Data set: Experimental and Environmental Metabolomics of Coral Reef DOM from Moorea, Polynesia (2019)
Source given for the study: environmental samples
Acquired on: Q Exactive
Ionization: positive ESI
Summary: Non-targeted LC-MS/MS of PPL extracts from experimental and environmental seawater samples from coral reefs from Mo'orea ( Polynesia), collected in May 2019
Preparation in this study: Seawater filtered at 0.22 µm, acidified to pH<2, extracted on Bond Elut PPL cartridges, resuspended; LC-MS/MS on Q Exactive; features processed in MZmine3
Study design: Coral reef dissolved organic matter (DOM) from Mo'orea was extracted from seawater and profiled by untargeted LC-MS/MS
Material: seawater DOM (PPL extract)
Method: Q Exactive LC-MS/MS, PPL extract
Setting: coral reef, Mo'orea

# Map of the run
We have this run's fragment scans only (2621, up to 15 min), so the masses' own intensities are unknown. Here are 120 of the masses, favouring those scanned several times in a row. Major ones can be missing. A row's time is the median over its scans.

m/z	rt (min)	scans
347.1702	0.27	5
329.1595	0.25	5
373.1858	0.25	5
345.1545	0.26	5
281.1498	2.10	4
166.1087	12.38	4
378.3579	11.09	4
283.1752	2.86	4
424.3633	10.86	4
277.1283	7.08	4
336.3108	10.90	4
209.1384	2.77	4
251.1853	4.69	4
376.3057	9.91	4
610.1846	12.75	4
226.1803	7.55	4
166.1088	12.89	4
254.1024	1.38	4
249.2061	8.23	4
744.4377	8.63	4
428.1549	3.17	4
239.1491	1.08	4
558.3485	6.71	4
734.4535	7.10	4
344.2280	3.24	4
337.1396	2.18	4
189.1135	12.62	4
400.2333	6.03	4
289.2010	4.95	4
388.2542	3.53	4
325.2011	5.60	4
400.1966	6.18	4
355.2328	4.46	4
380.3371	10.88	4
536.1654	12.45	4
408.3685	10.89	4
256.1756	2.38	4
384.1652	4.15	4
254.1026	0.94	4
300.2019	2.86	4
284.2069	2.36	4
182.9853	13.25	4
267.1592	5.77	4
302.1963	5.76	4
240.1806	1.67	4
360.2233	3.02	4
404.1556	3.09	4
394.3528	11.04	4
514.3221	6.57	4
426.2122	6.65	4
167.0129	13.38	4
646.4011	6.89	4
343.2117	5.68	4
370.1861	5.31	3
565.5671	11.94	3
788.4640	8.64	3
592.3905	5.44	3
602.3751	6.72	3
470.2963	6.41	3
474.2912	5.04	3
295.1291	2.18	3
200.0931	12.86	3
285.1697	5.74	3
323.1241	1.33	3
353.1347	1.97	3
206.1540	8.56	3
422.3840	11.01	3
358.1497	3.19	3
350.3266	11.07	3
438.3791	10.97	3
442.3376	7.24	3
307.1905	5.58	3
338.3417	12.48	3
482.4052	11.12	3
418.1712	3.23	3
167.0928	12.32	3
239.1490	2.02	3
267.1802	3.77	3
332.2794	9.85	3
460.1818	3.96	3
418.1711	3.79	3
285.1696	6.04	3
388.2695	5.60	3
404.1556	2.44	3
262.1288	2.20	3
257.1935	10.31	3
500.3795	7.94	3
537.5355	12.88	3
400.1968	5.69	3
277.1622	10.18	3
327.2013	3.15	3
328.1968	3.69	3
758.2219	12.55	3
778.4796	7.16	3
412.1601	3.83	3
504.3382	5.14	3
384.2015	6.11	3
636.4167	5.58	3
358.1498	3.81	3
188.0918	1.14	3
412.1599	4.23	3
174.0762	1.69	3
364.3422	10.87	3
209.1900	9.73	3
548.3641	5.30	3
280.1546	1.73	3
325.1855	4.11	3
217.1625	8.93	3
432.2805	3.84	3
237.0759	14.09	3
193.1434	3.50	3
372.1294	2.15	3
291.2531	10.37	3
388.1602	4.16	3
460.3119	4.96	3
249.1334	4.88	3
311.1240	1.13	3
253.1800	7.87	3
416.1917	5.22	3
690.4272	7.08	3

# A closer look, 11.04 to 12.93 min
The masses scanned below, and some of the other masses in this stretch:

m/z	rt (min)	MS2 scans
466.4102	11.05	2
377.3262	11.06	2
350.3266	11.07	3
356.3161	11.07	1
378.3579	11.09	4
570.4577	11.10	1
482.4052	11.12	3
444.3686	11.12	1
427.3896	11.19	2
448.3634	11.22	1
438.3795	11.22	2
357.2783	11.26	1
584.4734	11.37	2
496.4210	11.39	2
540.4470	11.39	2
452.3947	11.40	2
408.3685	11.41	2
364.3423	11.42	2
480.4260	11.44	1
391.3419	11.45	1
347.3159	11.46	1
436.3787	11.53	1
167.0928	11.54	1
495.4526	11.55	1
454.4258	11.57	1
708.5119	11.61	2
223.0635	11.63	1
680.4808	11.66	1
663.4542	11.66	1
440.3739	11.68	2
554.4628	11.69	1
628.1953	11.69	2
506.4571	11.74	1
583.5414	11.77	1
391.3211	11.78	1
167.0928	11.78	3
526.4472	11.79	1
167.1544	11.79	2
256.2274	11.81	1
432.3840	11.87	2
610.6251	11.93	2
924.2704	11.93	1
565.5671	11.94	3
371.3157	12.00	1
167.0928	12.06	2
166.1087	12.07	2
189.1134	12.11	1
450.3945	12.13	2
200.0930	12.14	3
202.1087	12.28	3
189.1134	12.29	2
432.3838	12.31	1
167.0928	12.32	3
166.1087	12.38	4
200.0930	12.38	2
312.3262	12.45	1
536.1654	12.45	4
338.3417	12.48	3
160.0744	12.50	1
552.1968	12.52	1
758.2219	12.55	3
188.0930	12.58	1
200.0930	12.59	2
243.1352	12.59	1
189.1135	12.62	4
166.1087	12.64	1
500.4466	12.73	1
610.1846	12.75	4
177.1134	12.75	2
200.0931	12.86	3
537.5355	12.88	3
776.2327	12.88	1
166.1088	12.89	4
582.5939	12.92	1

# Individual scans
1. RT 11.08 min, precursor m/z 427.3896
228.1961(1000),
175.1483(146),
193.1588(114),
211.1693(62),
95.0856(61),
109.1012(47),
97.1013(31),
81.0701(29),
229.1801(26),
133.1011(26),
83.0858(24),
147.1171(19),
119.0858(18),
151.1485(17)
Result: Tentative composition C25H51N2O3+. Another ion of the same compound would help confirm this. (p = 0.87).
Peak assignments: m/z 95.0856 C7H11+ | m/z 109.1012 C8H13+ | m/z 175.1483 C13H19+ | m/z 193.1588 C13H21O+ | m/z 211.1693 C13H23O2+ | m/z 228.1961 C13H26NO2+

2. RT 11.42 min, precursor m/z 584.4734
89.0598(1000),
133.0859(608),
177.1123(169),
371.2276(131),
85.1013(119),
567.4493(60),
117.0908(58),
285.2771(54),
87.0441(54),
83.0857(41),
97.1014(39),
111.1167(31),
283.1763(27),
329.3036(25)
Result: [M+NH4]+ of C30H62O9; a weak lead is CCCCCCCCCCCCCCOCCOCCOCCOCCOCCOCCOCCOCCO or something close to it. (p = 0.58). Likely class: Organooxygen compounds.
Peak assignments: m/z 83.0857 C6H11+ | m/z 85.1013 C6H13+ | m/z 87.0441 C4H7O2+ | m/z 89.0598 C4H9O2+ | m/z 117.0908 C6H13O2+ | m/z 133.0859 C6H13O3+ | m/z 177.1123 C8H17O4+ | m/z 371.2276 C16H35O9+

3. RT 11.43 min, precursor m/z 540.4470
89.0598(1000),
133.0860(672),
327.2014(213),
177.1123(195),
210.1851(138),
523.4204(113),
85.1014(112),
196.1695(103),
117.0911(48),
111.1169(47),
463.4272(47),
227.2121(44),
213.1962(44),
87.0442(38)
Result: [M+NH4]+ of C28H58O8; a weak lead is CCCCCCCCCCCCCCOCCOCCOCCOCCOCCOCCOCCO or something close to it. (p = 0.57). Likely class: Organooxygen compounds.
Peak assignments: m/z 85.1014 C6H13+ | m/z 111.1169 C8H15+ | m/z 117.0911 C6H13O2+ | m/z 196.1695 C12H22NO+ | m/z 210.1851 C13H24NO+ | m/z 327.2014 C14H31O8+ | m/z 523.4204 C28H59O8+ (loss of NH3)

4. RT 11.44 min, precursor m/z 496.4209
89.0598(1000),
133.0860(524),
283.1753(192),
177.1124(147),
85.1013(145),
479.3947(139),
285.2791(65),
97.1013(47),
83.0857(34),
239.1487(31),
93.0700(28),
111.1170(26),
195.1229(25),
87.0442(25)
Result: Ion C26H58NO7+, likely [M+NH4]+ of C26H54O7; structure open. (p = 0.89).
Peak assignments: m/z 85.1013 C6H13+ | m/z 97.1013 C7H13+ | m/z 283.1753 C12H27O7+ | m/z 479.3947 C26H55O7+ (loss of NH3)

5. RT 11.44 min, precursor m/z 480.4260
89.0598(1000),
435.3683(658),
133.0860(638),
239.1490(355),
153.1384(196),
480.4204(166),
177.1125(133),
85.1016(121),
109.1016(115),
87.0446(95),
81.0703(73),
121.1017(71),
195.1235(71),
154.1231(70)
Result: Tentative composition C26H58NO6+. A better scan would help confirm this. (p = 0.72).
Chance of each structure for C26H54O6 [M+NH4]+: 2-[2-[2-[2-(2-hexadecoxyethoxy)ethoxy]ethoxy]ethoxy]ethanol, CCCCCCCCCCCCCCCCOCCOCCOCCOCCOCCO, p=0.26 | none of these, p=0.74
Peak assignments: m/z 81.0703 C6H9+ | m/z 85.1016 C6H13+ | m/z 87.0446 C4H7O2+ | m/z 109.1016 C8H13+ | m/z 121.1017 C9H13+ | m/z 154.1231 C9H16NO+ | m/z 195.1235 C8H19O5+ | m/z 239.1490 C10H23O6+ | m/z 435.3683 C24H51O6+ (loss of C2H7N) | m/z 480.4204 C26H58NO6+ (precursor)

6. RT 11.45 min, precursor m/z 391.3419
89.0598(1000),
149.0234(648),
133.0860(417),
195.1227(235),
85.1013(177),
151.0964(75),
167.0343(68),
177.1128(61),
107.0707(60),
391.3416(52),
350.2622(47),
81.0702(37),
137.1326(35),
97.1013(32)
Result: Likely 2-[2-[2-(2-tetradecoxyethoxy)ethoxy]ethoxy]ethanol, CCCCCCCCCCCCCCOCCOCCOCCOCCO or a close isomer (C22H46O5, [M+H]+). (p = 0.70). Likely class: Organooxygen compounds.
Peak assignments: m/z 85.1013 C6H13+ | m/z 107.0707 C4H11O3+ | m/z 151.0964 C6H15O4+ | m/z 195.1227 C8H19O5+ | m/z 391.3416 C22H47O5+ (precursor)

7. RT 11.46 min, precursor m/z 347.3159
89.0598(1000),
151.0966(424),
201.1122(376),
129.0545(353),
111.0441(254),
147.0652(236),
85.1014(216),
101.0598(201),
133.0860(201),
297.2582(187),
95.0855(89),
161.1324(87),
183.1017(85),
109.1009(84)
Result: Ion C20H43O4+, likely [M+H]+ of C20H42O4; structure open. (p = 0.75). Likely class: Organooxygen compounds.
Chance of each structure for C20H42O4 [M+H]+: 2-[2-(2-tetradecoxyethoxy)ethoxy]ethanol, CCCCCCCCCCCCCCOCCOCCOCCO, p=0.38 | none of these, p=0.62
Peak assignments: m/z 85.1014 C6H13+ | m/z 95.0855 C7H11+ | m/z 101.0598 C5H9O2+ | m/z 109.1009 C8H13+ | m/z 151.0966 C6H15O4+ | m/z 161.1324 C12H17+

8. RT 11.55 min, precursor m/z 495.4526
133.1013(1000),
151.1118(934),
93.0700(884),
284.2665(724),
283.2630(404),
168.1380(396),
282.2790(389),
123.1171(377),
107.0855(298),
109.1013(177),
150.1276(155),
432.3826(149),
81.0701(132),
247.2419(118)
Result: Tentative composition C30H59N2O3+. Another ion of the same compound would help confirm this. (p = 0.88).
Peak assignments: m/z 81.0701 C6H9+ | m/z 93.0700 C7H9+ | m/z 107.0855 C8H11+ | m/z 109.1013 C8H13+ | m/z 123.1171 C9H15+ | m/z 133.1013 C10H13+ | m/z 150.1276 C10H16N+ | m/z 151.1118 C10H15O+ | m/z 168.1380 C10H18NO+ | m/z 247.2419 C18H31+ | m/z 282.2790 C18H36NO+ | m/z 283.2630 C18H35O2+

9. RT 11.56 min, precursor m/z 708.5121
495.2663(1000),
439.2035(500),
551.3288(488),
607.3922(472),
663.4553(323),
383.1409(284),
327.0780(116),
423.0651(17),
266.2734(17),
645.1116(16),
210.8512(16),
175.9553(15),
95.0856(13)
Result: Reads as siloxane background ion. A better scan would help confirm this. (p = 0.93)

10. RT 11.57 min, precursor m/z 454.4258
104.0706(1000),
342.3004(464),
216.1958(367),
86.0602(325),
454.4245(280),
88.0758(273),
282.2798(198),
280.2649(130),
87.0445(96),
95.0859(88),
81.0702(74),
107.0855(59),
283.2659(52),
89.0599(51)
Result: Ion formula C28H56NO3+; adduct and structure open. (p = 0.99). Likely class: Carboxylic acids and derivatives.
Chance of each structure for C28H55NO3 [M+H]+: 12-(hexadecanoylamino)dodecanoic acid, CCCCCCCCCCCCCCCC(=O)NCCCCCCCCCCCC(=O)O, p=0.10 | CCCCCCCCCCCCCCCCCCCCCCCC(=O)NCCCC(=O)O (in silico), p=0.07 | none of these, p=0.83
Peak assignments: m/z 81.0702 C6H9+ | m/z 86.0602 C4H8NO+ | m/z 87.0445 C4H7O2+ | m/z 88.0758 C4H10NO+ | m/z 95.0859 C7H11+ | m/z 104.0706 C4H10NO2+ | m/z 107.0855 C8H11+ | m/z 216.1958 C12H26NO2+ | m/z 282.2798 C18H36NO+ | m/z 342.3004 C20H40NO3+ | m/z 454.4245 C28H56NO3+ (precursor)

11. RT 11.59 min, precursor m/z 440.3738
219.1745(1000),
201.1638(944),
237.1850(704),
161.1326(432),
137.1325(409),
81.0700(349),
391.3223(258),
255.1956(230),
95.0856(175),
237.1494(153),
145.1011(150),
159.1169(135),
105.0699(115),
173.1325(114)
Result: Ion C26H50NO4+, likely [M+NH4]+ of C26H46O4; structure open. (p = 0.88).
Peak assignments: m/z 81.0700 C6H9+ | m/z 95.0856 C7H11+ | m/z 105.0699 C8H9+ | m/z 137.1325 C10H17+ | m/z 145.1011 C11H13+ | m/z 159.1169 C12H15+ | m/z 161.1326 C12H17+ | m/z 173.1325 C13H17+ | m/z 201.1638 C15H21+ | m/z 219.1745 C15H23O+ | m/z 237.1494 C14H21O3+ | m/z 237.1850 C15H25O2+ | m/z 255.1956 C15H27O3+

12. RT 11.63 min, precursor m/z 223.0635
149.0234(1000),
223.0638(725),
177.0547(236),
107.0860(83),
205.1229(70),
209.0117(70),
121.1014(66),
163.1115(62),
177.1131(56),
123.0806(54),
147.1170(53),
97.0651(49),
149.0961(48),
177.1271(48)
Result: By mass alone: 107.0860 C8H11+. No formula scored well. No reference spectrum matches.

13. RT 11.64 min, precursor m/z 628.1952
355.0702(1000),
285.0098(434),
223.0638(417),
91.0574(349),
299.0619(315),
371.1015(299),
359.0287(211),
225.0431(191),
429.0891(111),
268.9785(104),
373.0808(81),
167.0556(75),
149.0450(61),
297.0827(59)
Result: Reads as siloxane background ion. (p = 0.95)

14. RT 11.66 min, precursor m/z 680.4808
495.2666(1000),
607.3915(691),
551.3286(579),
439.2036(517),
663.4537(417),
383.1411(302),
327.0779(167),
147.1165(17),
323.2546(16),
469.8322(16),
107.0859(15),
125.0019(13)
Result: [M+NH4]+ of C42H63O4P, probably Tris(2,4-di-tert-butylphenyl)phosphate, CC(C)(C)c1ccc(OP(=O)(Oc2ccc(C(C)(C)C)cc2C(C)(C)C)Oc2ccc(C(C)(C)C)cc2C(C)(C)C)c(C(C)(C)C)c1. (p = 0.84). Likely class: Organic phosphoric acids and derivatives.
Chance of each structure for C42H63O4P [M+NH4]+: Tris(2,4-di-tert-butylphenyl)phosphate, CC(C)(C)c1ccc(OP(=O)(Oc2ccc(C(C)(C)C)cc2C(C)(C)C)Oc2ccc(C(C)(C)C)cc2C(C)(C)C)c(C(C)(C)C)c1, p=0.84 | none of these, p=0.16
Peak assignments: m/z 327.0779 C18H16O4P+ | m/z 383.1411 C22H24O4P+ | m/z 439.2036 C26H32O4P+ | m/z 495.2666 C30H40O4P+ | m/z 551.3286 C34H48O4P+ | m/z 607.3915 C38H56O4P+ (loss of C4H11N) | m/z 663.4537 C42H64O4P+ (loss of NH3)

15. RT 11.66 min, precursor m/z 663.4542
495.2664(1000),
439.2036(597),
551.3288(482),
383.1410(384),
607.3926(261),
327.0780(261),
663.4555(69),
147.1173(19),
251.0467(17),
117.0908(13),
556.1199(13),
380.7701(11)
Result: Comes out with scan 14, and together they fit one molecule, C42H63O4P, as [M+NH4]+ there and [M+H]+ here. Going by this scan only: Neutral losses: C4H8 to 607.3926. Formula candidates: C42H64O4P+ 0.59. The first would be C42H63O4P as [M+H]+. Under C42H64O4P+: assigned product ions: 607.3926 C38H56O4P+, 551.3288 C34H48O4P+, 495.2664 C30H40O4P+, 439.2036 C26H32O4P+, 383.1410 C22H24O4P+, 327.0780 C18H16O4P+. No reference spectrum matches.

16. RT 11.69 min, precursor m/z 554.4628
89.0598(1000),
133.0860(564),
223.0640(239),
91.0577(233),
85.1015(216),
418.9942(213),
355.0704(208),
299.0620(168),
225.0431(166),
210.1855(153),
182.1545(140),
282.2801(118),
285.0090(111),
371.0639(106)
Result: [M+NH4]+ of C29H60O8; a weak lead is CCCCCCCCCCCCCCCOCCOCCOCCOCCOCCOCCOCCO or something close to it. (p = 0.50). Likely class: Organooxygen compounds.
Chance of each structure for C29H60O8 [M+NH4]+: CCCCCCCCCCCCCCCOCCOCCOCCOCCOCCOCCOCCO, p=0.42 | none of these, p=0.58
Peak assignments: m/z 85.1015 C6H13+ | m/z 182.1545 C11H20NO+ | m/z 210.1855 C13H24NO+ | m/z 282.2801 C18H36NO+

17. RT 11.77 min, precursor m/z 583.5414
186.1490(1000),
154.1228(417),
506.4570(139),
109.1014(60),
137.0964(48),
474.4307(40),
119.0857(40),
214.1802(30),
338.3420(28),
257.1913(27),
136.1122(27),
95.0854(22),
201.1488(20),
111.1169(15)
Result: Precursor ion composition C35H71N2O4+; no structure assigned.
Peak assignments: m/z 109.1014 C8H13+ | m/z 119.0857 C9H11+ | m/z 137.0964 C9H13O+ | m/z 154.1228 C9H16NO+ | m/z 186.1490 C10H20NO2+ | m/z 506.4570 C32H60NO3+

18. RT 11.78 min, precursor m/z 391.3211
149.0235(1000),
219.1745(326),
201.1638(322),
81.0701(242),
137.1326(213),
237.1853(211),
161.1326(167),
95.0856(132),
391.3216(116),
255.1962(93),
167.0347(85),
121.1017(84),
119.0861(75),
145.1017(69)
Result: Ion C25H43O3+, likely [M+H]+ of C25H42O3; structure open. (p = 0.95).
Peak assignments: m/z 81.0701 C6H9+ | m/z 95.0856 C7H11+ | m/z 119.0861 C9H11+ | m/z 121.1017 C9H13+ | m/z 137.1326 C10H17+ | m/z 145.1017 C11H13+ | m/z 161.1326 C12H17+ | m/z 201.1638 C15H21+ | m/z 219.1745 C15H23O+ | m/z 237.1853 C15H25O2+ | m/z 255.1962 C15H27O3+ | m/z 391.3216 C25H43O3+ (precursor)

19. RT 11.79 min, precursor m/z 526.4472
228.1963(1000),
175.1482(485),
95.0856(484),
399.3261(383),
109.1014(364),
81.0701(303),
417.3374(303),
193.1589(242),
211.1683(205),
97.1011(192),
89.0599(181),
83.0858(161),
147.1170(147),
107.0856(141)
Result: By mass alone: 147.1170 C11H15+, 109.1014 C8H13+, 107.0856 C8H11+, 97.1011 C7H13+, 95.0856 C7H11+, 89.0599 C4H9O2+, 83.0858 C6H11+, 81.0701 C6H9+. No formula scored well. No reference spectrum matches.

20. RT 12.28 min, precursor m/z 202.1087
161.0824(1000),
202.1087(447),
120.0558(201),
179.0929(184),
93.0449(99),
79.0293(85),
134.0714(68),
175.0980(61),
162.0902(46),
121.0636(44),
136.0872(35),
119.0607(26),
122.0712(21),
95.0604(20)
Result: Ion formula C10H12N5+; adduct and structure open. (p = 0.99).
Peak assignments: m/z 79.0293 C4H3N2+ | m/z 93.0449 C5H5N2+ | m/z 120.0558 C6H6N3+ (loss of C4H6N2) | m/z 134.0714 C7H8N3+ (loss of C3H4N2) | m/z 161.0824 C8H9N4+ (loss of C2H3N) | m/z 175.0980 C9H11N4+ (loss of HCN) | m/z 202.1087 C10H12N5+ (precursor)

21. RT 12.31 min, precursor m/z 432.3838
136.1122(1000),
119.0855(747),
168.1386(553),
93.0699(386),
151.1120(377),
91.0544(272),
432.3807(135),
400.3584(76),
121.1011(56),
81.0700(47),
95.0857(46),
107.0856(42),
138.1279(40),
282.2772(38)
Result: Ion C28H50NO2+, likely [M+H]+ of C28H49NO2; structure open. (p = 0.73).
Peak assignments: m/z 81.0700 C6H9+ | m/z 91.0544 C7H7+ | m/z 93.0699 C7H9+ | m/z 95.0857 C7H11+ | m/z 107.0856 C8H11+ | m/z 119.0855 C9H11+ | m/z 121.1011 C9H13+ | m/z 136.1122 C9H14N+ | m/z 151.1120 C10H15O+ | m/z 168.1386 C10H18NO+ | m/z 400.3584 C27H46NO+ (loss of CH4O) | m/z 432.3807 C28H50NO2+ (precursor)

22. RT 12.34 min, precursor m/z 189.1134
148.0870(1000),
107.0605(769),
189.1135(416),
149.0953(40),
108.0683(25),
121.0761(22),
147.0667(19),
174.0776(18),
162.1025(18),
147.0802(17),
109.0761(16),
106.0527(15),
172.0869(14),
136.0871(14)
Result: Ion formula C10H13N4+; adduct and structure open. (p = 0.99).
Peak assignments: m/z 107.0605 C6H7N2+ (loss of C4H6N2) | m/z 148.0870 C8H10N3+ (loss of C2H3N) | m/z 189.1135 C10H13N4+ (precursor)

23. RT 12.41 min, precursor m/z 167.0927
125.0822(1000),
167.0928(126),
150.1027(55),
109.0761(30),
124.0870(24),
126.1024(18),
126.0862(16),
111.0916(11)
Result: Ion C7H11N4O+, likely [M+H]+ of C7H10N4O; structure open. (p = 0.95). Likely class: Organonitrogen compounds.
Chance of each structure for C7H10N4O [M+H]+: CC(=O)Nc1nc(C)nc(C)n1 (in silico), p=0.06 | CC(=O)Nc1nnc(C)c(C)n1 (in silico), p=0.05 | N-[6-(methylamino)pyrimidin-4-yl]acetamide, CNc1cc(NC(C)=O)ncn1, p=0.04 | none of these, p=0.85
Peak assignments: m/z 125.0822 C5H9N4+ (loss of C2H2O) | m/z 167.0928 C7H11N4O+ (precursor)

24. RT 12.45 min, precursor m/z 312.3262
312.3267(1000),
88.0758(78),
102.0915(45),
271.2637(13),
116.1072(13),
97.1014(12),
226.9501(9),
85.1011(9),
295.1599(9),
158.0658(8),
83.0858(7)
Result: Ion C20H42NO+, likely [M+H]+ of C20H41NO; structure open. (p = 0.95).
Chance of each structure for C20H41NO [M+H]+: Icosanamide, CCCCCCCCCCCCCCCCCCCC(N)=O, p=0.22 | N-octadecylacetamide, CCCCCCCCCCCCCCCCCCNC(C)=O, p=0.04 | none of these, p=0.74
Peak assignments: m/z 83.0858 C6H11+ | m/z 85.1011 C6H13+ | m/z 88.0758 C4H10NO+ | m/z 97.1014 C7H13+ | m/z 102.0915 C5H12NO+ | m/z 116.1072 C6H14NO+ | m/z 312.3267 C20H42NO+ (precursor)

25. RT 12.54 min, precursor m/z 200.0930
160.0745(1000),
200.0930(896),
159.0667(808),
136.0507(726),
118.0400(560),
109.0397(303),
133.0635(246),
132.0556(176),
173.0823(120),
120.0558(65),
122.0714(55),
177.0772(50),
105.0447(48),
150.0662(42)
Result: Ion formula C10H10N5+; adduct and structure open. (p = 0.93).
Peak assignments: m/z 105.0447 C6H5N2+ (loss of C4H5N3) | m/z 118.0400 C6H4N3+ (loss of C4H6N2) | m/z 120.0558 C6H6N3+ (loss of C4H4N2) | m/z 122.0714 C6H8N3+ (loss of C4H2N2) | m/z 132.0556 C7H6N3+ (loss of C3H4N2) | m/z 133.0635 C7H7N3+• | m/z 159.0667 C8H7N4+ (loss of C2H3N) | m/z 160.0745 C8H8N4+• | m/z 173.0823 C9H9N4+ (loss of HCN) | m/z 200.0930 C10H10N5+ (precursor)

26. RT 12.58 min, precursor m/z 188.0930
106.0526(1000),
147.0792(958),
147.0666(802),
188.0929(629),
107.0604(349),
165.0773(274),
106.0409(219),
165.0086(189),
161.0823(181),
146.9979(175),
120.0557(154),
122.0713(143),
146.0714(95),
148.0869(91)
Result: Ion formula C9H10N5+; adduct and structure open. (p = 0.98).
Peak assignments: m/z 106.0409 C5H4N3+ (loss of C4H6N2) | m/z 106.0526 C6H6N2+• | m/z 107.0604 C6H7N2+ (loss of C3H3N3) | m/z 120.0557 C6H6N3+ (loss of C3H4N2) | m/z 122.0713 C6H8N3+ (loss of C3H2N2) | m/z 146.0714 C8H8N3+ (loss of CH2N2) | m/z 147.0666 C7H7N4+ (loss of C2H3N) | m/z 147.0792 C8H9N3+• | m/z 148.0869 C8H10N3+ (loss of CN2) | m/z 161.0823 C8H9N4+ (loss of HCN) | m/z 188.0929 C9H10N5+ (precursor)

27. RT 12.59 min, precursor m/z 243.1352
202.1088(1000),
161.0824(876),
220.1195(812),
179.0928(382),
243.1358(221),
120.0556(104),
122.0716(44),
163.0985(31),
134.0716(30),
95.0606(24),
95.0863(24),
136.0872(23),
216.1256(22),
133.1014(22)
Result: Ion formula C12H15N6+; adduct and structure open. Another ion of the same compound would help confirm this. (p = 0.97).
Peak assignments: m/z 120.0556 C6H6N3+ | m/z 122.0716 C6H8N3+ | m/z 161.0824 C8H9N4+ (loss of C4H6N2) | m/z 202.1088 C10H12N5+ (loss of C2H3N) | m/z 243.1358 C12H15N6+ (precursor)

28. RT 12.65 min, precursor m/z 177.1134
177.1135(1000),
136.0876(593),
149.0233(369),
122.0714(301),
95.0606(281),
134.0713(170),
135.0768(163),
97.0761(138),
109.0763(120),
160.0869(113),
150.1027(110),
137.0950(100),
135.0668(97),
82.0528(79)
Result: Ion formula C9H13N4+; adduct and structure open. (p = 1.00).
Peak assignments: m/z 95.0606 C5H7N2+ (loss of C4H6N2) | m/z 97.0761 C5H9N2+ (loss of C4H4N2) | m/z 109.0763 C6H9N2+ (loss of C3H4N2) | m/z 122.0714 C6H8N3+ (loss of C3H5N) | m/z 134.0713 C7H8N3+ (loss of C2H5N) | m/z 135.0668 C6H7N4+ (loss of C3H6) | m/z 136.0876 C7H10N3+ (loss of C2H3N) | m/z 137.0950 C7H11N3+• | m/z 150.1027 C8H12N3+ (loss of HCN) | m/z 160.0869 C9H10N3+ (loss of NH3) | m/z 177.1135 C9H13N4+ (precursor)

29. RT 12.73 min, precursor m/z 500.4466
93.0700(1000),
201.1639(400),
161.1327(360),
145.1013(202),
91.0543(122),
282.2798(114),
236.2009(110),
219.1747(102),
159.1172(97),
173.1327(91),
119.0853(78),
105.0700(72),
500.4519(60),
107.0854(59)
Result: Ion formula C33H58NO2+; adduct and structure open. (p = 0.91).
Peak assignments: m/z 91.0543 C7H7+ | m/z 93.0700 C7H9+ | m/z 105.0700 C8H9+ | m/z 107.0854 C8H11+ | m/z 119.0853 C9H11+ | m/z 145.1013 C11H13+ | m/z 159.1172 C12H15+ | m/z 161.1327 C12H17+ | m/z 173.1327 C13H17+ | m/z 201.1639 C15H21+ | m/z 219.1747 C15H23O+ | m/z 236.2009 C15H26NO+ | m/z 282.2798 C18H36NO+ | m/z 500.4519 C33H58NO2+ (precursor)

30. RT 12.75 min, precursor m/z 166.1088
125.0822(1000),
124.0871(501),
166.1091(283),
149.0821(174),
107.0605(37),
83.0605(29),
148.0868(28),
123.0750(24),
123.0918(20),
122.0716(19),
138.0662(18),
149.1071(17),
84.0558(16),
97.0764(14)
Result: Ion formula C7H12N5+; adduct and structure open. (p = 1.00).
Peak assignments: m/z 124.0871 C6H10N3+ (loss of CH2N2) | m/z 125.0822 C5H9N4+ (loss of C2H3N) | m/z 149.0821 C7H9N4+ (loss of NH3) | m/z 166.1091 C7H12N5+ (precursor)

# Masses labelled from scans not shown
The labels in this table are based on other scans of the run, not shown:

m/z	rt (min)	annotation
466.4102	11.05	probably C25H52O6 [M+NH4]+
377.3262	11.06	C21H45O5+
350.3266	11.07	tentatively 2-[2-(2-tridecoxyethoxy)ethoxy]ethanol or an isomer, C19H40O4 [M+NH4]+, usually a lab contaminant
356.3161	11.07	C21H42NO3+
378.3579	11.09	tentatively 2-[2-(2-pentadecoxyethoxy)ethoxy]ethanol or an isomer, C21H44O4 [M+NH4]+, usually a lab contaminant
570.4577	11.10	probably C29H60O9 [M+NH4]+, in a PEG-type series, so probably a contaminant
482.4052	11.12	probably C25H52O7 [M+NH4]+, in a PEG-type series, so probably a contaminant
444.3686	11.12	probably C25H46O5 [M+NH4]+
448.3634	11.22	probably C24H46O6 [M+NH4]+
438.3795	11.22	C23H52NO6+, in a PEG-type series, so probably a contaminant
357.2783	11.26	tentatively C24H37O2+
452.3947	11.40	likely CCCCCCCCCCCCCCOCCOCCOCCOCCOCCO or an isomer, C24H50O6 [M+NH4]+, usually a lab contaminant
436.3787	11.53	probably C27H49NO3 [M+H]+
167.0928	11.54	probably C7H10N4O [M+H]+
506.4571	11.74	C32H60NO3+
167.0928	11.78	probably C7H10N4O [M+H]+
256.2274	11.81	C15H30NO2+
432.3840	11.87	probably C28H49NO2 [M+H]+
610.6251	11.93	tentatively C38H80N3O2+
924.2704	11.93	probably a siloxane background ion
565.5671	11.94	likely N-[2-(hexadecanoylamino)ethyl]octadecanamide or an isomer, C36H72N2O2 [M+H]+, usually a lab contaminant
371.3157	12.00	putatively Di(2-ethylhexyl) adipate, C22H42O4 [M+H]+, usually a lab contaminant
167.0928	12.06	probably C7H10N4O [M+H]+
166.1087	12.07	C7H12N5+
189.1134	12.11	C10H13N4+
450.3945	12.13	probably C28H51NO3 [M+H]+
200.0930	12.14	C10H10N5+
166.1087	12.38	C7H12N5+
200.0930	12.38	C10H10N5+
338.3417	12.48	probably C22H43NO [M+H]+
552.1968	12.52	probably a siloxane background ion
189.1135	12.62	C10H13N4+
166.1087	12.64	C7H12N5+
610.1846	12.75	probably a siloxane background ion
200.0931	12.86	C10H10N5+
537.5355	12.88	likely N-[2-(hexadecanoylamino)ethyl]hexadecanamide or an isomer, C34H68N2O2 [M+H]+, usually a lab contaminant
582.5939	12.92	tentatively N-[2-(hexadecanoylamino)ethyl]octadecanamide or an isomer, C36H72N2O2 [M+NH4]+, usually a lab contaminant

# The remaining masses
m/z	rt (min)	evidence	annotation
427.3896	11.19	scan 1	tentatively C25H51N2O3+
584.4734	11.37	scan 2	tentatively CCCCCCCCCCCCCCOCCOCCOCCOCCOCCOCCOCCOCCO or an isomer, C30H62O9 [M+NH4]+, usually a lab contaminant
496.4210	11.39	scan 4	probably C26H54O7 [M+NH4]+, in a PEG-type series, so probably a contaminant
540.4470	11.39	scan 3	tentatively CCCCCCCCCCCCCCOCCOCCOCCOCCOCCOCCOCCO or an isomer, C28H58O8 [M+NH4]+, usually a lab contaminant
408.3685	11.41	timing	probably [M+NH4]+ of the molecule that gives 391.3419 (C22H46O5), usually a lab contaminant
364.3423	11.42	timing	probably [M+NH4]+ of the molecule that gives 347.3159 (C20H42O4)
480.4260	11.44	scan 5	tentatively C26H58NO6+
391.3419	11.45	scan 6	likely 2-[2-[2-(2-tetradecoxyethoxy)ethoxy]ethoxy]ethanol or an isomer, C22H46O5 [M+H]+, usually a lab contaminant
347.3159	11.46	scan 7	probably C20H42O4 [M+H]+
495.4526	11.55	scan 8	tentatively C30H59N2O3+
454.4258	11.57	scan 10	C28H56NO3+
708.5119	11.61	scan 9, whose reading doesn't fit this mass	unassigned
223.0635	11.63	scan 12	unassigned
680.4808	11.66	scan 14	likely Tris(2,4-di-tert-butylphenyl)phosphate, C42H63O4P [M+NH4]+, usually a lab contaminant
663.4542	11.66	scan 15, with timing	probably [M+H]+ of the molecule that gives 680.4808 (likely Tris(2,4-di-tert-butylphenyl)phosphate), usually a lab contaminant
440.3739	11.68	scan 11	probably C26H46O4 [M+NH4]+
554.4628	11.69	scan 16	tentatively CCCCCCCCCCCCCCCOCCOCCOCCOCCOCCOCCOCCO or an isomer, C29H60O8 [M+NH4]+, usually a lab contaminant
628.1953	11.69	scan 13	probably a siloxane background ion
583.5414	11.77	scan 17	C35H71N2O4+
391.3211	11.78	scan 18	probably C25H42O3 [M+H]+
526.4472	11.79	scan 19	unassigned
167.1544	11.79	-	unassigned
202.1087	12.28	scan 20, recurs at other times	C10H12N5+ (perhaps background, or a peak's tail)
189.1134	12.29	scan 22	C10H13N4+
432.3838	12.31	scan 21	probably C28H49NO2 [M+H]+
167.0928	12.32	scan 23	probably C7H10N4O [M+H]+
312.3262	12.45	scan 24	probably C20H41NO [M+H]+
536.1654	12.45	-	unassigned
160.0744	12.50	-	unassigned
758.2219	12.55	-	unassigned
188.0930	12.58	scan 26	C9H10N5+
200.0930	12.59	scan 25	C10H10N5+
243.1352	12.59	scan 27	probably C12H15N6+
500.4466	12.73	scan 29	C33H58NO2+
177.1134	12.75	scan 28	C9H13N4+
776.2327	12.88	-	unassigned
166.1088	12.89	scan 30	C7H12N5+

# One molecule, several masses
- At 11.45 min, 2 masses probably come from one molecule, likely 2-[2-[2-(2-tetradecoxyethoxy)ethoxy]ethoxy]ethanol or an isomer (C22H46O5), usually a lab contaminant: 391.3419 [M+H]+ and 408.3685 [M+NH4]+.
- At 11.46 min, 2 masses probably come from one molecule, C20H42O4: 347.3159 [M+H]+ and 364.3423 [M+NH4]+.
- At 11.66 min, 2 masses probably come from one molecule, likely Tris(2,4-di-tert-butylphenyl)phosphate (C42H63O4P), usually a lab contaminant: 680.4808 [M+NH4]+ and 663.4542 [M+H]+.